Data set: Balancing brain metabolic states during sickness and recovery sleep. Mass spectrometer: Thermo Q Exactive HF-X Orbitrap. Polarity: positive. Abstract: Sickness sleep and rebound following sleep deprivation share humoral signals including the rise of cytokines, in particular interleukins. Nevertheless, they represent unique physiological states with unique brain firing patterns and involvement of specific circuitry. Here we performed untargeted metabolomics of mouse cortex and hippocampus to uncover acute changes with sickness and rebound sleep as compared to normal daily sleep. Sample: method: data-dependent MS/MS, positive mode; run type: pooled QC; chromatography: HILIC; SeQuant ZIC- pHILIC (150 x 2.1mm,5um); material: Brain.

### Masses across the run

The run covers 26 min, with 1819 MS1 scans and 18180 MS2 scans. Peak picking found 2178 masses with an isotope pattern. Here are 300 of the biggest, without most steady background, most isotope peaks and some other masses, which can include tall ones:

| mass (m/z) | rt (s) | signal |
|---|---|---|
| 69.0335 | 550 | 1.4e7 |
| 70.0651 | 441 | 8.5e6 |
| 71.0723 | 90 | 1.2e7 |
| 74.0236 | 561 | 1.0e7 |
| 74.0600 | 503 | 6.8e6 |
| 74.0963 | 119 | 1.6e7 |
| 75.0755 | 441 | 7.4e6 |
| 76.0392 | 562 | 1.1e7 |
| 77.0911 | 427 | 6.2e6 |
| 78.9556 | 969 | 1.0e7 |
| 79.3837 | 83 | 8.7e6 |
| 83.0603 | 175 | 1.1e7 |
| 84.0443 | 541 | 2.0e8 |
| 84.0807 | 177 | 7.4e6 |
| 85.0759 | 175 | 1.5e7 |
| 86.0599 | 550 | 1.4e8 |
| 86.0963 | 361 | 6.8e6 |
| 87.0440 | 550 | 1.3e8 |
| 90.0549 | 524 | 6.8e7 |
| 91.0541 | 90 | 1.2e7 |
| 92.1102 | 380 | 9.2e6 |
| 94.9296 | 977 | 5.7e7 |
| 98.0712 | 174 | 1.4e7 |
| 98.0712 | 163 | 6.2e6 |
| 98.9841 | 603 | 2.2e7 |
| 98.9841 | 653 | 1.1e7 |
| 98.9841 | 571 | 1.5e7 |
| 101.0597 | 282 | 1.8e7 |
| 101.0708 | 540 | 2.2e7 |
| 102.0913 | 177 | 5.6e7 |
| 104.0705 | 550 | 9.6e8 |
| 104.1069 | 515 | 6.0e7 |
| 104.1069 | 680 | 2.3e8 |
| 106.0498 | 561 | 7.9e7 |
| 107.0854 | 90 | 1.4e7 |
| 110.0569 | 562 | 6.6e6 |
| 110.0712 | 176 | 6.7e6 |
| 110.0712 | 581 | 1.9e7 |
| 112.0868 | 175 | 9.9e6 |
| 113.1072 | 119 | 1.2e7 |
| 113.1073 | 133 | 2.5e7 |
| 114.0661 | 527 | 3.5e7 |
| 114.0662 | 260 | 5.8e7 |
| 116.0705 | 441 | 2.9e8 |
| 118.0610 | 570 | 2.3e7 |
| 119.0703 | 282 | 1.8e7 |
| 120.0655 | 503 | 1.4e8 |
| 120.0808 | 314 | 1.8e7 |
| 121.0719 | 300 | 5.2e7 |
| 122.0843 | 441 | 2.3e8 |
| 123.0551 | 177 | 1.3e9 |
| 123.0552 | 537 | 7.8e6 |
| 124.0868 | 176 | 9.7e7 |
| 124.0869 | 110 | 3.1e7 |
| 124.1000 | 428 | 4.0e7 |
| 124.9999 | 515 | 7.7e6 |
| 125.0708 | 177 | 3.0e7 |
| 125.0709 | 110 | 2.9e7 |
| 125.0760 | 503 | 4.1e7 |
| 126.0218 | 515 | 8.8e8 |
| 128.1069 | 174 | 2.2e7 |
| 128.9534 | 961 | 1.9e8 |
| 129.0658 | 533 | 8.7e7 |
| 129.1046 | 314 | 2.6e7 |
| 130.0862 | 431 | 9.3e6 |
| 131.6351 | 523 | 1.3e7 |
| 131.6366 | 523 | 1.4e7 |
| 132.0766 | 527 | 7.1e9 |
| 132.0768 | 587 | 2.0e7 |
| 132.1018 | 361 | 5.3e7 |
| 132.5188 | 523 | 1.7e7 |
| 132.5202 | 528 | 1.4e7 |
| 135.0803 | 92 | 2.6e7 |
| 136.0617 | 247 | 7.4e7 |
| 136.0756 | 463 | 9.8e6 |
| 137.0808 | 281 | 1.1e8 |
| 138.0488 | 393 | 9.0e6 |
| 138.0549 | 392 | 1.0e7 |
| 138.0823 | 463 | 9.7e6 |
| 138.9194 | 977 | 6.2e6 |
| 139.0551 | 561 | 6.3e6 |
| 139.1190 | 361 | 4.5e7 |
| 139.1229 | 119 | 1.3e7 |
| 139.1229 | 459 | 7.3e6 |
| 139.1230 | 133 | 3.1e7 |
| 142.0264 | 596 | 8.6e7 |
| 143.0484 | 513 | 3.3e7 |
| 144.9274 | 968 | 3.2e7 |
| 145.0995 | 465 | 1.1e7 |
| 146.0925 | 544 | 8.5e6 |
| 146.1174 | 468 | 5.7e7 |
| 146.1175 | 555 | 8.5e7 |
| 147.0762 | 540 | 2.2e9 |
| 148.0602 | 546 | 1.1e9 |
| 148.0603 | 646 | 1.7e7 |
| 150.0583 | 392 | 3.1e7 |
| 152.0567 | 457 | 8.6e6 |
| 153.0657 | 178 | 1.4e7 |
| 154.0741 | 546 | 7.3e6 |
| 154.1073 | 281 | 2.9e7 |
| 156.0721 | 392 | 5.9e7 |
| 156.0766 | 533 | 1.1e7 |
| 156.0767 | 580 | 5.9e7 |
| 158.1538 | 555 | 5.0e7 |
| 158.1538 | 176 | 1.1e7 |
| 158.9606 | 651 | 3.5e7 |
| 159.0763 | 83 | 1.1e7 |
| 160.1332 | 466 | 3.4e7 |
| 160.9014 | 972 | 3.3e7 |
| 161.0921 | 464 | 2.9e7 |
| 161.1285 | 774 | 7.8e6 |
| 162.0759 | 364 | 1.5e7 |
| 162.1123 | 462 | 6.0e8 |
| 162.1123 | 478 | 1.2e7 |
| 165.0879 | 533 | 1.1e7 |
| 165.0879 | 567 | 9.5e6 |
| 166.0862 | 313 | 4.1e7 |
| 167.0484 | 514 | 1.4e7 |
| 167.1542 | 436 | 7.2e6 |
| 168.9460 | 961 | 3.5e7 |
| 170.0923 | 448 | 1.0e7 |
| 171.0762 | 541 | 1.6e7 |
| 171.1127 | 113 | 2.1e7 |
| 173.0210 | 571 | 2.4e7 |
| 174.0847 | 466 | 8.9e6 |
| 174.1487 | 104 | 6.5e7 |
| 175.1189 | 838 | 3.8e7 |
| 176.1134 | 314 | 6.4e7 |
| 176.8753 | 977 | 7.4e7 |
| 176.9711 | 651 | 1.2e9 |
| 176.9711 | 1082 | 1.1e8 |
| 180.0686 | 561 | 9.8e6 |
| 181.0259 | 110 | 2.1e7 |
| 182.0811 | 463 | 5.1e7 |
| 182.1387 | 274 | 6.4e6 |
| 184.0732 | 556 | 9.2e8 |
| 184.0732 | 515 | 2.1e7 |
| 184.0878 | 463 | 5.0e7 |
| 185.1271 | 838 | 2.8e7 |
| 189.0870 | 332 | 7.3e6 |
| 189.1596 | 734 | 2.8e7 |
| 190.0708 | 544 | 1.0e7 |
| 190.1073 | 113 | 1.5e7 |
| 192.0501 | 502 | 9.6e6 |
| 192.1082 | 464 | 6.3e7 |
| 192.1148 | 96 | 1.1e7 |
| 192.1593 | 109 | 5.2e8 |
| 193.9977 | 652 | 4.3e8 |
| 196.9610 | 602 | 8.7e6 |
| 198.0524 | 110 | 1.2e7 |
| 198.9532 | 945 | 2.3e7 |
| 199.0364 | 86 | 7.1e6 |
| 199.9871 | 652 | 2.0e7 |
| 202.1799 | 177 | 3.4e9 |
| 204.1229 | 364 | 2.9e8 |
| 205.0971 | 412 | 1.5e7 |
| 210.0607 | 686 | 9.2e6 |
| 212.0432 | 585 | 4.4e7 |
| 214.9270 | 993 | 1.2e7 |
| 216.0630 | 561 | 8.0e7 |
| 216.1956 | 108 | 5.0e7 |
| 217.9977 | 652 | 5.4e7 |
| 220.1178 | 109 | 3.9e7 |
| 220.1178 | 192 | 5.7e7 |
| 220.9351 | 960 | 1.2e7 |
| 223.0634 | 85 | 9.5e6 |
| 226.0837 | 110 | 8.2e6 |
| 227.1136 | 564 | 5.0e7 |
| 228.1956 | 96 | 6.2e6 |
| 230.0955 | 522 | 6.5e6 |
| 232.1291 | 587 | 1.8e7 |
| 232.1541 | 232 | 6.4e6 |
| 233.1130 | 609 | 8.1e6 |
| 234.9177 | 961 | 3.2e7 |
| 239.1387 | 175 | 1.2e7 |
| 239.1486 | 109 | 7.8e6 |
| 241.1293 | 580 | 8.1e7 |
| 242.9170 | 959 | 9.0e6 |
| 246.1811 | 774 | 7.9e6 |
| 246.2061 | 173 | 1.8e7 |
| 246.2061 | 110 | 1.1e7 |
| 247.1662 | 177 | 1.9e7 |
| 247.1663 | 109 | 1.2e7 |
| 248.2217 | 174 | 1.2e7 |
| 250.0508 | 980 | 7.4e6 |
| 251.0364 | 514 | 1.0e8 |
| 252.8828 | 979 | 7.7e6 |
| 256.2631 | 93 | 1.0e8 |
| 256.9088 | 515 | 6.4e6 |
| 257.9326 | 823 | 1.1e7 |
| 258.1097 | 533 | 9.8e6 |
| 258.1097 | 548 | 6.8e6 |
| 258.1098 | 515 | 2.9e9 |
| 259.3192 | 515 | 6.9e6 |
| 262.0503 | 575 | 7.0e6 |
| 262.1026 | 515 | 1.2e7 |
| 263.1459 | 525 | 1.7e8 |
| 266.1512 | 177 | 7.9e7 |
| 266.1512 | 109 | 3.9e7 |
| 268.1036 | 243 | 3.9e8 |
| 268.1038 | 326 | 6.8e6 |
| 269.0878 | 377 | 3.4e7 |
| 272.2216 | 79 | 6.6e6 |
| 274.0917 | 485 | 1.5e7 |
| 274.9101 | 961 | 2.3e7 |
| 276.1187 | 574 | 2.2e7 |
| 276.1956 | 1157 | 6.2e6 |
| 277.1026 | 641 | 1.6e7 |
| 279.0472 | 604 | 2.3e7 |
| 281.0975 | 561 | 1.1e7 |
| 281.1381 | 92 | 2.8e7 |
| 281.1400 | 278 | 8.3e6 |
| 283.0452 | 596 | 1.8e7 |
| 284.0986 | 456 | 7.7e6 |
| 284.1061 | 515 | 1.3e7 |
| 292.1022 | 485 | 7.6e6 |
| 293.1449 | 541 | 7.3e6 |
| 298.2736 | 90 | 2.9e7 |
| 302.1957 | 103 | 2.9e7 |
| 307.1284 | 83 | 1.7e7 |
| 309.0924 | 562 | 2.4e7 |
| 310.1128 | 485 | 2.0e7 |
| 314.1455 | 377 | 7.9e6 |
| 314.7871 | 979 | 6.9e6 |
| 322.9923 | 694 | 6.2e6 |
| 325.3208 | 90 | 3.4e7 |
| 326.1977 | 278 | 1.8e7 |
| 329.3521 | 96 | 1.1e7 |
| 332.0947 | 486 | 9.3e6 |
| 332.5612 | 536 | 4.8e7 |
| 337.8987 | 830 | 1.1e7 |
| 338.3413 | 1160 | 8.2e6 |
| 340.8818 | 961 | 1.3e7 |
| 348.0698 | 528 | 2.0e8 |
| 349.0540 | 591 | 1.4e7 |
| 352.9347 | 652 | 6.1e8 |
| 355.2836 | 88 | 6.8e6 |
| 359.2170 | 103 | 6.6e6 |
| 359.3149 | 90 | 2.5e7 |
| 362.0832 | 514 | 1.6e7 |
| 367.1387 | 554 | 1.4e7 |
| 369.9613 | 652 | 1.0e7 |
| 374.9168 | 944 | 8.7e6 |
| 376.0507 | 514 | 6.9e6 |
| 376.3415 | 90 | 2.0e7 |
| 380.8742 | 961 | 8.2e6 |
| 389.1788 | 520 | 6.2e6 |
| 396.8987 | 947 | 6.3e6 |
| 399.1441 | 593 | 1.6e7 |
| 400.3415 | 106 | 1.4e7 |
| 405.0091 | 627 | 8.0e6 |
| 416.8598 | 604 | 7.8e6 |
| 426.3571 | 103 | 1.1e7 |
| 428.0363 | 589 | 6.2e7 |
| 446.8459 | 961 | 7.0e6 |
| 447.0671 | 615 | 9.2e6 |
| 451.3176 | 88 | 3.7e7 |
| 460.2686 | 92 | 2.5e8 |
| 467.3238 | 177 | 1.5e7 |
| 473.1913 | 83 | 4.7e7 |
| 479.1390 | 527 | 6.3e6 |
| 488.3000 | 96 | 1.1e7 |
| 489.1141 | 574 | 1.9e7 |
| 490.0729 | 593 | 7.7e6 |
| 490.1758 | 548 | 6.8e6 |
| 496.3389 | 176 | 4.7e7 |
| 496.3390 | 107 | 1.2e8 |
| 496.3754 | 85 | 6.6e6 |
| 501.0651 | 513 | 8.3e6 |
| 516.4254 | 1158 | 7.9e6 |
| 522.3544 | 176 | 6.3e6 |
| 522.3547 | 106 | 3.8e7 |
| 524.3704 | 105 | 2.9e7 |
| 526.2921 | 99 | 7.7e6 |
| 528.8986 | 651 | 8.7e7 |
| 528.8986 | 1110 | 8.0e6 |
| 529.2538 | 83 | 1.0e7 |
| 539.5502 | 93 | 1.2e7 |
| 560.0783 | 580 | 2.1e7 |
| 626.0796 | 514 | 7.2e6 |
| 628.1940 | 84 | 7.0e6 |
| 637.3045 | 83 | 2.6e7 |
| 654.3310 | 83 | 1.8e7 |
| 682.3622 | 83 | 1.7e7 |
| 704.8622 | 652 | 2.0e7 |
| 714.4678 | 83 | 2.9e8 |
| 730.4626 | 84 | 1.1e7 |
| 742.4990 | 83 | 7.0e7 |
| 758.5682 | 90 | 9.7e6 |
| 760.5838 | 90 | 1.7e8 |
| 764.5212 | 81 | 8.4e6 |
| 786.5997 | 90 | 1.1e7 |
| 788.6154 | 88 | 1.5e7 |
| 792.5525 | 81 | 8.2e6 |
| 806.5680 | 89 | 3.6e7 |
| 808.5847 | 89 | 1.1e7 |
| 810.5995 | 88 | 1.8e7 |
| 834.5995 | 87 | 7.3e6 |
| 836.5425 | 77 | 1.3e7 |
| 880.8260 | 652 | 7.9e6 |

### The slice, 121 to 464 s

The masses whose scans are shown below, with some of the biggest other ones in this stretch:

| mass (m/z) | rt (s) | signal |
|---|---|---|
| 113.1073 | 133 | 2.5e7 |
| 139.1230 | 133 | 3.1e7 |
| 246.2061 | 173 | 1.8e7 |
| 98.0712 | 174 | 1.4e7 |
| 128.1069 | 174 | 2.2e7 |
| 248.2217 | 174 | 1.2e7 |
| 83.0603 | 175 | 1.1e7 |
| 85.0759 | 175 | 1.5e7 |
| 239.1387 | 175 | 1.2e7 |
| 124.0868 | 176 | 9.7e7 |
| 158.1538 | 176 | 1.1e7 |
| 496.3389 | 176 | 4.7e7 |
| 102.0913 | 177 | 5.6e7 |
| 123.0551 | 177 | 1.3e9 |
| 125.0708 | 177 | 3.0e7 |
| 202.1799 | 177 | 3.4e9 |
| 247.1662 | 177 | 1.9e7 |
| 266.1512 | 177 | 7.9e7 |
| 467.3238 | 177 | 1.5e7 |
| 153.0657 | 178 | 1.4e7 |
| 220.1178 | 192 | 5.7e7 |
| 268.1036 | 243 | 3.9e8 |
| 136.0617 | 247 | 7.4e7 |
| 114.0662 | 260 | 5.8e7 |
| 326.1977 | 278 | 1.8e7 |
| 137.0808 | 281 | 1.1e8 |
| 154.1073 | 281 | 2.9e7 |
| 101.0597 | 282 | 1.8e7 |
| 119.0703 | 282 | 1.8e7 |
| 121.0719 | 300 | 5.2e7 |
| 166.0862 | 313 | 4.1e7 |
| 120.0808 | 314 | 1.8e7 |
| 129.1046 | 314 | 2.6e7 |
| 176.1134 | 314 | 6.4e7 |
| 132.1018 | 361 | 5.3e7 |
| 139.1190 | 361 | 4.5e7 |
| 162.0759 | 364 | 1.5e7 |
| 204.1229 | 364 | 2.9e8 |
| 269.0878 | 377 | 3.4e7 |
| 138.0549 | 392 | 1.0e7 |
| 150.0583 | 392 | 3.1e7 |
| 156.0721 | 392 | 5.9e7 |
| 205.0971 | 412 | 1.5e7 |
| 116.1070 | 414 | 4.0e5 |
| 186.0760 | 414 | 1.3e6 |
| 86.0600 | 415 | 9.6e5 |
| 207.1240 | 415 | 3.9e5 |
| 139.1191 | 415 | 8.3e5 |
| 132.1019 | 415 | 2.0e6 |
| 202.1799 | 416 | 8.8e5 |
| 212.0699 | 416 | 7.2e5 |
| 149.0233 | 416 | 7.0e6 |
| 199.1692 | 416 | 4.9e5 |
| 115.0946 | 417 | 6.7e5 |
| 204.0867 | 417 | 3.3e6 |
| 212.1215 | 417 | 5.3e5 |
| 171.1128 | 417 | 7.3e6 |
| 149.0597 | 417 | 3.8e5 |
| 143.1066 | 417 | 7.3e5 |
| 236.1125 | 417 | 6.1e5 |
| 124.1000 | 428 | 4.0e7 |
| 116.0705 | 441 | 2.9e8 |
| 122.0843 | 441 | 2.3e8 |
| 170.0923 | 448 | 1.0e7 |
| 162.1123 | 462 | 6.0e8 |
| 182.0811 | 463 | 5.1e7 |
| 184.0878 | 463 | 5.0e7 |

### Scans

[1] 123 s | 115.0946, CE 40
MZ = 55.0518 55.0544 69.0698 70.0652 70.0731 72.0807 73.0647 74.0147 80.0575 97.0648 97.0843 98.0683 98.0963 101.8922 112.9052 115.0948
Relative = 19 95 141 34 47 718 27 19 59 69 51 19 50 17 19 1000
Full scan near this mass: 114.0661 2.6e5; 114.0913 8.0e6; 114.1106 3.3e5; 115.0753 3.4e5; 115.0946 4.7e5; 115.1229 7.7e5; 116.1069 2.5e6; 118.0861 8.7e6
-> Likely formula C6H11NO ([M+H]+, ion C6H12NO+). What was isolated is the M+1 isotope of that ion. Estimated probability 0.73. The spectrum may be mixed.

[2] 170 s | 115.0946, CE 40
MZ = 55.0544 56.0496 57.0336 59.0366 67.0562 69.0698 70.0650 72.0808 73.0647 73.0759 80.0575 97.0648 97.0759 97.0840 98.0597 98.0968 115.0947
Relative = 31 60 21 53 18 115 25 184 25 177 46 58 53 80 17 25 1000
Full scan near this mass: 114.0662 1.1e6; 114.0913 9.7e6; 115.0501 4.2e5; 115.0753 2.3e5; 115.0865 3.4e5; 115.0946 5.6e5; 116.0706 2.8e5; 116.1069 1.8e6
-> The ion is C6H12NO+. What was isolated is the M+1 isotope of that ion. Estimated probability 0.91. The spectrum may be mixed.

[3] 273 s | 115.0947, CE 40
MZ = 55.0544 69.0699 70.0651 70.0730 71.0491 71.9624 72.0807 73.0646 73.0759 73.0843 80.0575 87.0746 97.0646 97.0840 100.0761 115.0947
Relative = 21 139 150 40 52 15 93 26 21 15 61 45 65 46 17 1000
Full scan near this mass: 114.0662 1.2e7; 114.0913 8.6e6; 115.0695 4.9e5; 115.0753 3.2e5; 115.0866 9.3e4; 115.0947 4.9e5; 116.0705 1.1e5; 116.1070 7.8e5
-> Ion formula probably C6H12NO+. What was isolated is the M+1 isotope of that ion. Estimated probability 0.89. The spectrum may be mixed.

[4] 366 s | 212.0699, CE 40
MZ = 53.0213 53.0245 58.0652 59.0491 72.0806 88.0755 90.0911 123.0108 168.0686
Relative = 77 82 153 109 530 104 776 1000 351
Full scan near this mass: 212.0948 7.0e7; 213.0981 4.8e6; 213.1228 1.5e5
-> Small ions: 90.0911 C4H12NO+, 88.0755 C4H10NO+, 72.0806 C4H10N+, 59.0491 C3H7O+, 58.0652 C3H8N+. Ranked ion formulas (unconfirmed): C5H14N3O4S+ 0.08. The spectrum may be mixed.

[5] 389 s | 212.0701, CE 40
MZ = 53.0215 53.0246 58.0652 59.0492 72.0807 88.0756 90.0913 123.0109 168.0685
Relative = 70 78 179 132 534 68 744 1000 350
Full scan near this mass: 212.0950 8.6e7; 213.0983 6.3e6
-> Small ions: 90.0913 C4H12NO+, 88.0756 C4H10NO+, 72.0807 C4H10N+, 59.0492 C3H7O+, 58.0652 C3H8N+. The spectrum may be mixed.

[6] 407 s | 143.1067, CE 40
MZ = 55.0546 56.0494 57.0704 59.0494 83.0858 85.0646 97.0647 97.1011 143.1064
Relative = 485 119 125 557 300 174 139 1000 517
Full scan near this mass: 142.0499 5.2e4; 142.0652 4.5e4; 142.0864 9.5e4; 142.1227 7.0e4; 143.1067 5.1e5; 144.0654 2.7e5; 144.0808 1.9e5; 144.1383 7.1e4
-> Likely formula C8H14O2 ([M+H]+, ion C8H15O2+). Estimated probability 0.74.
Fragment ions:
143.1064: C8H15O2+ precursor
97.1011: C7H13+ (loss of CH2O2)
97.0647: C6H9O+ (loss of C2H6O)
85.0646: C5H9O+ (loss of C3H6O)
83.0858: C6H11+ (loss of C2H4O2)
59.0494: C3H7O+ (loss of C5H8O)
57.0704: C4H9+ (loss of C4H6O2)
55.0546: C4H7+ (loss of C4H8O2)

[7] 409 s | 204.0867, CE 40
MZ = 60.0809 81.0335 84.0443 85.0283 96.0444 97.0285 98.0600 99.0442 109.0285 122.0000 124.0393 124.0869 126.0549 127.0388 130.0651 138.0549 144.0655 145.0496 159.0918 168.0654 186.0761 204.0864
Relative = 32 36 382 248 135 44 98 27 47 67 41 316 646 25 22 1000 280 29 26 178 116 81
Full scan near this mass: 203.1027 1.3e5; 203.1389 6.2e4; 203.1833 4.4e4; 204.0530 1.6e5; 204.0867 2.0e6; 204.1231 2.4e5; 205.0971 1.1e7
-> The ion is C8H14NO5+. Estimated probability 1.00.
Fragment ions:
204.0864: C8H14NO5+ precursor
186.0761: C8H12NO4+ (loss of H2O)
168.0654: C8H10NO3+ (loss of 2 H2O)
144.0655: C6H10NO3+ (loss of C2H4O2)
138.0549: C7H8NO2+
126.0549: C6H8NO2+ (loss of C2H6O3)
124.0393: C6H6NO2+
109.0285: C6H5O2+
98.0600: C5H8NO+
97.0285: C5H5O2+
96.0444: C5H6NO+
85.0283: C4H5O2+
84.0443: C4H6NO+

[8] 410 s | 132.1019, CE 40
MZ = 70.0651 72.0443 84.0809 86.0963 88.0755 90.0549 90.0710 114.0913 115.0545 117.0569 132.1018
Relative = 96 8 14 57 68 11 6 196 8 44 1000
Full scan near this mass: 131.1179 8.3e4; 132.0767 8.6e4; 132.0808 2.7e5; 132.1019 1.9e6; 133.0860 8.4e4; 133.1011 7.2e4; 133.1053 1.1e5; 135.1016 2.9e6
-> Level 3: C6H13NO2 | [M+H]+ | 4-(2-Hydroxyethyl)morpholine or isomer | OCCN1CCOCC1.
Fragment ions:
132.1018: C6H14NO2+ precursor
114.0913: C6H12NO+ (loss of H2O)
88.0755: C4H10NO+ (loss of C2H4O)
86.0963: C5H12N+ (loss of CH2O2)
84.0809: C5H10N+ (loss of CH4O2)
70.0651: C4H8N+ (loss of C2H6O2)

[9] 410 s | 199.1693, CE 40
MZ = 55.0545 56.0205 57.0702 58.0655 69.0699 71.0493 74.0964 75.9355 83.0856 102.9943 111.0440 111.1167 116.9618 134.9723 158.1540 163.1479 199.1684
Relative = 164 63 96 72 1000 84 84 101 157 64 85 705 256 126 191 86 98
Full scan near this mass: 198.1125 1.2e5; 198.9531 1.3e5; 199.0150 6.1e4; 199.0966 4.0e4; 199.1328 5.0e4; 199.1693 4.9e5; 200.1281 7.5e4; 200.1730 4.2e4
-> The ion is C12H23O2+. Estimated probability 1.00.
Fragment ions:
199.1684: C12H23O2+ precursor
163.1479: C12H19+ (loss of 2 H2O)
111.1167: C8H15+ (loss of C4H8O2)
83.0856: C6H11+
71.0493: C4H7O+
69.0699: C5H9+
57.0702: C4H9+
55.0545: C4H7+

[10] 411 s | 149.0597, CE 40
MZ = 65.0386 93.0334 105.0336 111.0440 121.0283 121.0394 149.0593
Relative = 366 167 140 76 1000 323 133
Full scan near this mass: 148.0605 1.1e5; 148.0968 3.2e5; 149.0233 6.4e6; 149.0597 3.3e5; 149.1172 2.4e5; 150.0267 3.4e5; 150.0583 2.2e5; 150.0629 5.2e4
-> The ion is C9H9O2+. Estimated probability 1.00.
Fragment ions:
149.0593: C9H9O2+ precursor
121.0283: C7H5O2+ (loss of C2H4)
111.0440: C6H7O2+ (loss of C3H2)
105.0336: C7H5O+ (loss of C2H4O)
93.0334: C6H5O+ (loss of C3H4O)
65.0386: C5H5+ (loss of C4H4O2)
Chance of each structure for C9H10O3 [M+H-H2O]+:
Ethyl salicylate, CCOC(=O)c1ccccc1O (0.20)
2-Ethoxybenzoic acid, CCOc1ccccc1C(=O)O (0.03)
other (0.77)

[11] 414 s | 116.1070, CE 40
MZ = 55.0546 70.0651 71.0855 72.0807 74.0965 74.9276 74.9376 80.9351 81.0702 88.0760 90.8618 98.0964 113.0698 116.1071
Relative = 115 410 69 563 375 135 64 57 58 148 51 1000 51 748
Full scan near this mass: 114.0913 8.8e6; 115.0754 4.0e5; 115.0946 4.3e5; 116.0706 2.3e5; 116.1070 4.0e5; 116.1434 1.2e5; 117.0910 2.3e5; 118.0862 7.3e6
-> The ion is C6H14NO+. Estimated probability 1.00.
Fragment ions:
116.1071: C6H14NO+ precursor
98.0964: C6H12N+ (loss of H2O)
88.0760: C4H10NO+ (loss of C2H4)
81.0702: C6H9+ (loss of H2O + NH3)
74.0965: C4H12N+ (loss of C2H2O)
72.0807: C4H10N+ (loss of C2H4O)
71.0855: C5H11+ (loss of CH3NO)
70.0651: C4H8N+ (loss of C2H6O)
55.0546: C4H7+ (loss of C2H7NO)

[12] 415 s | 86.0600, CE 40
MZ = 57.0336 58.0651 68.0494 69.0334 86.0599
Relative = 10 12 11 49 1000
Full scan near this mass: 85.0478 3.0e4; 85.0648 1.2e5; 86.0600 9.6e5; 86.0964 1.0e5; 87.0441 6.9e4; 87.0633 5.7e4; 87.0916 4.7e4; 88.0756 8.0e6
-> [M+H]+ of C4H7NO; a weak lead is 2-Pyrrolidinone, OC1=NCCC1 or something close to it. Estimated probability 0.65.
Fragment ions:
86.0599: C4H8NO+ precursor
69.0334: C4H5O+ (loss of NH3)
68.0494: C4H6N+ (loss of H2O)
58.0651: C3H8N+ (loss of CO)
57.0336: C3H5O+ (loss of CH3N)
Chance of each structure:
2-Pyrrolidinone, OC1=NCCC1 as [M+H]+ (0.33)
gamma-Aminobutyric acid, NCCCC(=O)O as [M+H-H2O]+ (0.05)
other (0.62)

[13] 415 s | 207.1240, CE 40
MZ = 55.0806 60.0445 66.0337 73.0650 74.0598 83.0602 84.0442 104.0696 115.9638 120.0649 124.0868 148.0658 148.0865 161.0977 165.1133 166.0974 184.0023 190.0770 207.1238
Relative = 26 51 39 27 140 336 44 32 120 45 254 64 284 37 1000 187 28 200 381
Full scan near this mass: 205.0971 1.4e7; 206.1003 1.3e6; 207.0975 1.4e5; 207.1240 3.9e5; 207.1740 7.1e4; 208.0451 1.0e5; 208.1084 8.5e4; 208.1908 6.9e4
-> The ion is C10H15N4O+. Estimated probability 0.95.
Fragment ions:
207.1238: C10H15N4O+ precursor
166.0974: C8H12N3O+ (loss of C2H3N)
165.1133: C8H13N4+ (loss of C2H2O)
148.0865: C8H10N3+ (loss of C2H5NO)
124.0868: C6H10N3+ (loss of C4H5NO)
84.0442: C4H6NO+
83.0602: C4H7N2+
74.0598: C3H8NO+
60.0445: C2H6NO+

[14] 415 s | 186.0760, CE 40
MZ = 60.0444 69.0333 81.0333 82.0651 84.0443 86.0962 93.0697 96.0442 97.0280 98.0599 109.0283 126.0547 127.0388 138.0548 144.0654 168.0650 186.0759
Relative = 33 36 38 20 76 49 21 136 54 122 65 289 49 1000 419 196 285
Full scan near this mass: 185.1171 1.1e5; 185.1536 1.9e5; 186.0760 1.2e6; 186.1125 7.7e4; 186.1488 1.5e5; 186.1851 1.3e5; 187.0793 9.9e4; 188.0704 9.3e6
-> Comes out with scan 7, which has this ion among its fragments, so it may be a piece formed before the scan. Going by this scan only: The ion is C8H12NO4+. May be an in-source fragment. Estimated probability 1.00.
Fragment ions:
186.0759: C8H12NO4+ precursor
168.0650: C8H10NO3+ (loss of H2O)
144.0654: C6H10NO3+ (loss of C2H2O)
138.0548: C7H8NO2+ (loss of CH4O2)
127.0388: C6H7O3+ (loss of C2H5NO)
126.0547: C6H8NO2+ (loss of C2H4O2)
109.0283: C6H5O2+ (loss of C2H7NO2)
98.0599: C5H8NO+ (loss of C3H4O3)
97.0280: C5H5O2+ (loss of C3H7NO2)
96.0442: C5H6NO+ (loss of C3H6O3)
86.0962: C5H12N+ (loss of C3O4)
84.0443: C4H6NO+

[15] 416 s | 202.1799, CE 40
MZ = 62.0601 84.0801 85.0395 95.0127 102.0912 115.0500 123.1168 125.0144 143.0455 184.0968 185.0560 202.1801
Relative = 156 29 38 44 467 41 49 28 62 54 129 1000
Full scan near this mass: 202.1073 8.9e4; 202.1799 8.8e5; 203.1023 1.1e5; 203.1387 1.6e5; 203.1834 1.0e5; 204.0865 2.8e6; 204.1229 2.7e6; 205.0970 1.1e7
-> Tentatively 4-Hydroxy-1-(2-hydroxyethyl)-2,2,6,6-tetramethylpiperidine, CC1(C)CC(O)CC(C)(C)N1CCO (C11H23NO2, [M+H]+). Estimated probability 0.60. Likely class: Piperidines.
Fragment ions:
202.1801: C11H24NO2+ precursor
123.1168: C9H15+
102.0912: C5H12NO+
84.0801: C5H10N+
62.0601: C2H8NO+
Chance of each structure for C11H23NO2 [M+H]+:
4-Hydroxy-1-(2-hydroxyethyl)-2,2,6,6-tetramethylpiperidine, CC1(C)CC(O)CC(C)(C)N1CCO (0.60)
1-(2-hydroxyethyl)-2,2,5,6-tetramethylpiperidin-4-ol, CC1C(O)CC(C)(C)N(CCO)C1C (0.04)
1-(2-hydroxyethyl)-2,2,5,5-tetramethylpiperidin-4-ol, CC1(C)CN(CCO)C(C)(C)CC1O (0.04)
other (0.32)

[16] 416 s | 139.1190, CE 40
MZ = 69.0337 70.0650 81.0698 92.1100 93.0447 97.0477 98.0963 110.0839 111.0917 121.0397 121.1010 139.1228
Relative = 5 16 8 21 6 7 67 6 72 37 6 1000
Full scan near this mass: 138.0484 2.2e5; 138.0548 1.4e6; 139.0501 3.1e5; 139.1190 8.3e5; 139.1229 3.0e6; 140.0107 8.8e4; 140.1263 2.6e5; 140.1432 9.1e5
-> No annotation. The spectrum may be mixed.

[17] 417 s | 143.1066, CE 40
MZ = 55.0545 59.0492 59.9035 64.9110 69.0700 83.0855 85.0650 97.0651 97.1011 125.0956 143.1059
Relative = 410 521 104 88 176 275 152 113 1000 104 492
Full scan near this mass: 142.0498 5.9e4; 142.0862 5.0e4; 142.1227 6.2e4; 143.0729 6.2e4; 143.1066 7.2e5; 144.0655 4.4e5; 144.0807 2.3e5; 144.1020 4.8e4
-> Likely formula C8H14O2 ([M+H]+, ion C8H15O2+). Estimated probability 0.72.
Fragment ions:
143.1059: C8H15O2+ precursor
125.0956: C8H13O+ (loss of H2O)
97.1011: C7H13+ (loss of CH2O2)
97.0651: C6H9O+ (loss of C2H6O)
85.0650: C5H9O+ (loss of C3H6O)
83.0855: C6H11+ (loss of C2H4O2)
69.0700: C5H9+ (loss of C3H6O2)
59.0492: C3H7O+ (loss of C5H8O)
55.0545: C4H7+ (loss of C4H8O2)

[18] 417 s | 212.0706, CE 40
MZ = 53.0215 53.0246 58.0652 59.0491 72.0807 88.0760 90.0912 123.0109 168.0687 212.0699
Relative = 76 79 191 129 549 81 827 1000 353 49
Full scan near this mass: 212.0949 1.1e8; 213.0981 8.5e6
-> Small ions: 90.0912 C4H12NO+, 88.0760 C4H10NO+, 72.0807 C4H10N+, 59.0491 C3H7O+, 58.0652 C3H8N+. The spectrum may be mixed.

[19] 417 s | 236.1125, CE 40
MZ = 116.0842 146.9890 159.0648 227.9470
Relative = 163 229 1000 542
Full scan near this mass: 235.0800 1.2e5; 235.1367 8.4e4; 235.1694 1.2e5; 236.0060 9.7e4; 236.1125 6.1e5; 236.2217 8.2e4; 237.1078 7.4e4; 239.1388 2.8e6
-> [M+NH4]+ of C9H14O6; a weak lead is triacetin, CC(=O)OCC(COC(C)=O)OC(C)=O or something close to it. Estimated probability 0.52.
Fragment ions:
159.0648: C7H11O4+ (loss of C2H7NO2)
Chance of each structure for C9H14O6 [M+NH4]+:
triacetin, CC(=O)OCC(COC(C)=O)OC(C)=O (0.41)
other (0.59)

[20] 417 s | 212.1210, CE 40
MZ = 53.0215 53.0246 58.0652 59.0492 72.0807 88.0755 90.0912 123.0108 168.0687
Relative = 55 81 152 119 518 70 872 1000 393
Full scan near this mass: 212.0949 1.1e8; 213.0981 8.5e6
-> Small ions: 72.0807 C4H10N+, 58.0652 C3H8N+. The spectrum may be mixed.

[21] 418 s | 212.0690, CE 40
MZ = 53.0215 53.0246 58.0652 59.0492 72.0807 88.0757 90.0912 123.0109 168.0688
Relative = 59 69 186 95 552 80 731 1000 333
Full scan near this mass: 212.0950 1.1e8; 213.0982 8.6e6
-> Small ions: 90.0912 C4H12NO+, 88.0757 C4H10NO+, 72.0807 C4H10N+, 59.0492 C3H7O+, 58.0652 C3H8N+. The spectrum may be mixed.

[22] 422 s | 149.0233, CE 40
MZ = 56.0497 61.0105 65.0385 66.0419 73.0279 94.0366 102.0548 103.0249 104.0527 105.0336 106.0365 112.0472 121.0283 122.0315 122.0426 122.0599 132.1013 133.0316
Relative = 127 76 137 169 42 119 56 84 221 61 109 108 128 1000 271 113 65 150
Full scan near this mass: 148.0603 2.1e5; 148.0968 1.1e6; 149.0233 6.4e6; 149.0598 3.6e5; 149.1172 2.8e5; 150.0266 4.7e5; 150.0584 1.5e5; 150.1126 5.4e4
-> Ion formula probably C8H5O3+. Some main peaks are unassigned, so the spectrum may be mixed.

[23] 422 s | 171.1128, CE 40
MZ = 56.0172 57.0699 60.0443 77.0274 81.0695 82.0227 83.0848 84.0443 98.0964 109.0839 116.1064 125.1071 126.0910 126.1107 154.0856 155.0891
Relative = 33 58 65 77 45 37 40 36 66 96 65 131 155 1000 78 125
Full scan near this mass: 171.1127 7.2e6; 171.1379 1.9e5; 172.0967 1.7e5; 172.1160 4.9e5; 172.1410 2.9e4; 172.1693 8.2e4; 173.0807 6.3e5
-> Likely formula C8H14N2O2 ([M+H]+, ion C8H15N2O2+). Some main peaks are unassigned, so the spectrum may be mixed.

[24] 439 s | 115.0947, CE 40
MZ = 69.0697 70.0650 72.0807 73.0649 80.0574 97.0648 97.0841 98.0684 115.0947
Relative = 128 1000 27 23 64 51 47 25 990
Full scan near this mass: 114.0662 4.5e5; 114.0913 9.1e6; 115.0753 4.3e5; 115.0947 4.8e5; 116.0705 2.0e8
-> Likely formula C6H11NO ([M+H]+, ion C6H12NO+). What was isolated is the M+1 isotope of that ion. Estimated probability 0.79.

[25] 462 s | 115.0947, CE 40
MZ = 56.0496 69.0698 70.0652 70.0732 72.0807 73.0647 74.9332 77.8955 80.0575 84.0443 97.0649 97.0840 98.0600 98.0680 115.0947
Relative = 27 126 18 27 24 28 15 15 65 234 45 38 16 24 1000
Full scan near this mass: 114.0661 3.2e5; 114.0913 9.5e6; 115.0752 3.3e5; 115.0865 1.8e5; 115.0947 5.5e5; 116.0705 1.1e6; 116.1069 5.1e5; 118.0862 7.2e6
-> Likely formula C6H11NO ([M+H]+, ion C6H12NO+). What was isolated is the M+1 isotope of that ion. Estimated probability 0.80.

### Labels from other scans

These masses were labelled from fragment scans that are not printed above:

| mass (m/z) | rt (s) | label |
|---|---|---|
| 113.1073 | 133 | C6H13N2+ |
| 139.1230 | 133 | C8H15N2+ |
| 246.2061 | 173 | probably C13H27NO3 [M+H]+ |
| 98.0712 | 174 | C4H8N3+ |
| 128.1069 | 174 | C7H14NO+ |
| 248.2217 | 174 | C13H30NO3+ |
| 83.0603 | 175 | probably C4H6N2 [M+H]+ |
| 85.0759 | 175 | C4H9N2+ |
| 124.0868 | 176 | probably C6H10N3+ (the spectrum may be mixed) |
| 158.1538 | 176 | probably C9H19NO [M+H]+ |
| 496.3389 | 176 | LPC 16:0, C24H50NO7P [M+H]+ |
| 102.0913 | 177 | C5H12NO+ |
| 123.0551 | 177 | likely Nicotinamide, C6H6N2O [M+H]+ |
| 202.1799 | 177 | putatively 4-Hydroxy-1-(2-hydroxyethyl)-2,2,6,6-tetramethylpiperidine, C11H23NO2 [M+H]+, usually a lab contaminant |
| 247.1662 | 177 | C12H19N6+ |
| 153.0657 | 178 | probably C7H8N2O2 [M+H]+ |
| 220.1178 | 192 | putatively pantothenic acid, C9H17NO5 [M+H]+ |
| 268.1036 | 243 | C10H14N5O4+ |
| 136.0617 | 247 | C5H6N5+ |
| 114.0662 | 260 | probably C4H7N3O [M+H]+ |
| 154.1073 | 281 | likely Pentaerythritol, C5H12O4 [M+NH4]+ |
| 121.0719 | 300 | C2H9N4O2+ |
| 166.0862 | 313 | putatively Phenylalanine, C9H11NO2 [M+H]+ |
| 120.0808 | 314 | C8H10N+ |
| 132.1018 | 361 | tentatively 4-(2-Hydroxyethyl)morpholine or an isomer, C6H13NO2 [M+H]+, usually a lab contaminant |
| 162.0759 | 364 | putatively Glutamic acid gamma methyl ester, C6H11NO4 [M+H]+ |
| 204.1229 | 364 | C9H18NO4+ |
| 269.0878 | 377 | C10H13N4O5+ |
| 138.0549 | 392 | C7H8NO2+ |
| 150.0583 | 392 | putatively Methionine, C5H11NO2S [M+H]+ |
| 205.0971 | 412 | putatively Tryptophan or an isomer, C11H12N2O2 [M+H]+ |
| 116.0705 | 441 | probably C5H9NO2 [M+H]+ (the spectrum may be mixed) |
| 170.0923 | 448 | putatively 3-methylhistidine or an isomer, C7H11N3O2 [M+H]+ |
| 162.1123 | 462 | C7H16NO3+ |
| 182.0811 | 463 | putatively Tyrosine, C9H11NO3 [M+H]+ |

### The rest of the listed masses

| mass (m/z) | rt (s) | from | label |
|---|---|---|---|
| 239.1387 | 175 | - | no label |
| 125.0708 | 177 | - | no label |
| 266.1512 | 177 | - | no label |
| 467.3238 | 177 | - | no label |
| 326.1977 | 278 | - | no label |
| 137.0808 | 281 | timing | probably [M+H]+ of the molecule that gives 154.1073 (likely Pentaerythritol) |
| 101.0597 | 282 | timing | probably [M+H-2H2O]+ of the molecule that gives 154.1073 (likely Pentaerythritol) |
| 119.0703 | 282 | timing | probably [M+H-H2O]+ of the molecule that gives 154.1073 (likely Pentaerythritol) |
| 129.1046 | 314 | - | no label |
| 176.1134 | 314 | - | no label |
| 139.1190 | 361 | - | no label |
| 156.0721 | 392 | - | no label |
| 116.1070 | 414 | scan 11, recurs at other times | C6H14NO+ (perhaps background, or a peak's tail) |
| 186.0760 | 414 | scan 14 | C8H12NO4+ |
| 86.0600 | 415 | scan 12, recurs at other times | tentatively 2-Pyrrolidinone or an isomer, C4H7NO [M+H]+ (perhaps background, or a peak's tail) |
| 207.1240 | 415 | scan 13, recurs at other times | C10H15N4O+ (perhaps background, or a peak's tail) |
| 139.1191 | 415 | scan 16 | no label |
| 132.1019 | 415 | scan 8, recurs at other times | tentatively 4-(2-Hydroxyethyl)morpholine or an isomer, C6H13NO2 [M+H]+, usually a lab contaminant (perhaps background, or a peak's tail) |
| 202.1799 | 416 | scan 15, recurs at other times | tentatively 4-Hydroxy-1-(2-hydroxyethyl)-2,2,6,6-tetramethylpiperidine, C11H23NO2 [M+H]+, usually a lab contaminant (perhaps background, or a peak's tail) |
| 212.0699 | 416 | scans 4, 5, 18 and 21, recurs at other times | no label (perhaps background, or a peak's tail) |
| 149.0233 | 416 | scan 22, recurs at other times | tentatively C8H5O3+ (the spectrum may be mixed) (perhaps background, or a peak's tail) |
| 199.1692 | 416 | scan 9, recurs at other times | C12H23O2+ (perhaps background, or a peak's tail) |
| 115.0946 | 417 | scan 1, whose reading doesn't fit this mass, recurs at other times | no label (perhaps background, or a peak's tail) |
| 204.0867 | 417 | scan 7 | C8H14NO5+ |
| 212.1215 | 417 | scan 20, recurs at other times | no label (perhaps background, or a peak's tail) |
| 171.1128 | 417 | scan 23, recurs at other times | probably C8H14N2O2 [M+H]+ (the spectrum may be mixed) (perhaps background, or a peak's tail) |
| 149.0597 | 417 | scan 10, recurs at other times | C9H9O2+ (perhaps background, or a peak's tail) |
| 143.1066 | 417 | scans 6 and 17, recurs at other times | probably C8H14O2 [M+H]+ (perhaps background, or a peak's tail) |
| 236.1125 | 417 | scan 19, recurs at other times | tentatively triacetin or an isomer, C9H14O6 [M+NH4]+ (perhaps background, or a peak's tail) |
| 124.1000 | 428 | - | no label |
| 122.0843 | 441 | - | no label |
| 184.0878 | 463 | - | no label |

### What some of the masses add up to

- At 281 s, 4 masses probably come from one molecule, likely Pentaerythritol (C5H12O4): 154.1073 [M+NH4]+, 137.0808 [M+H]+, 119.0703 [M+H-H2O]+ and 101.0597 [M+H-2H2O]+.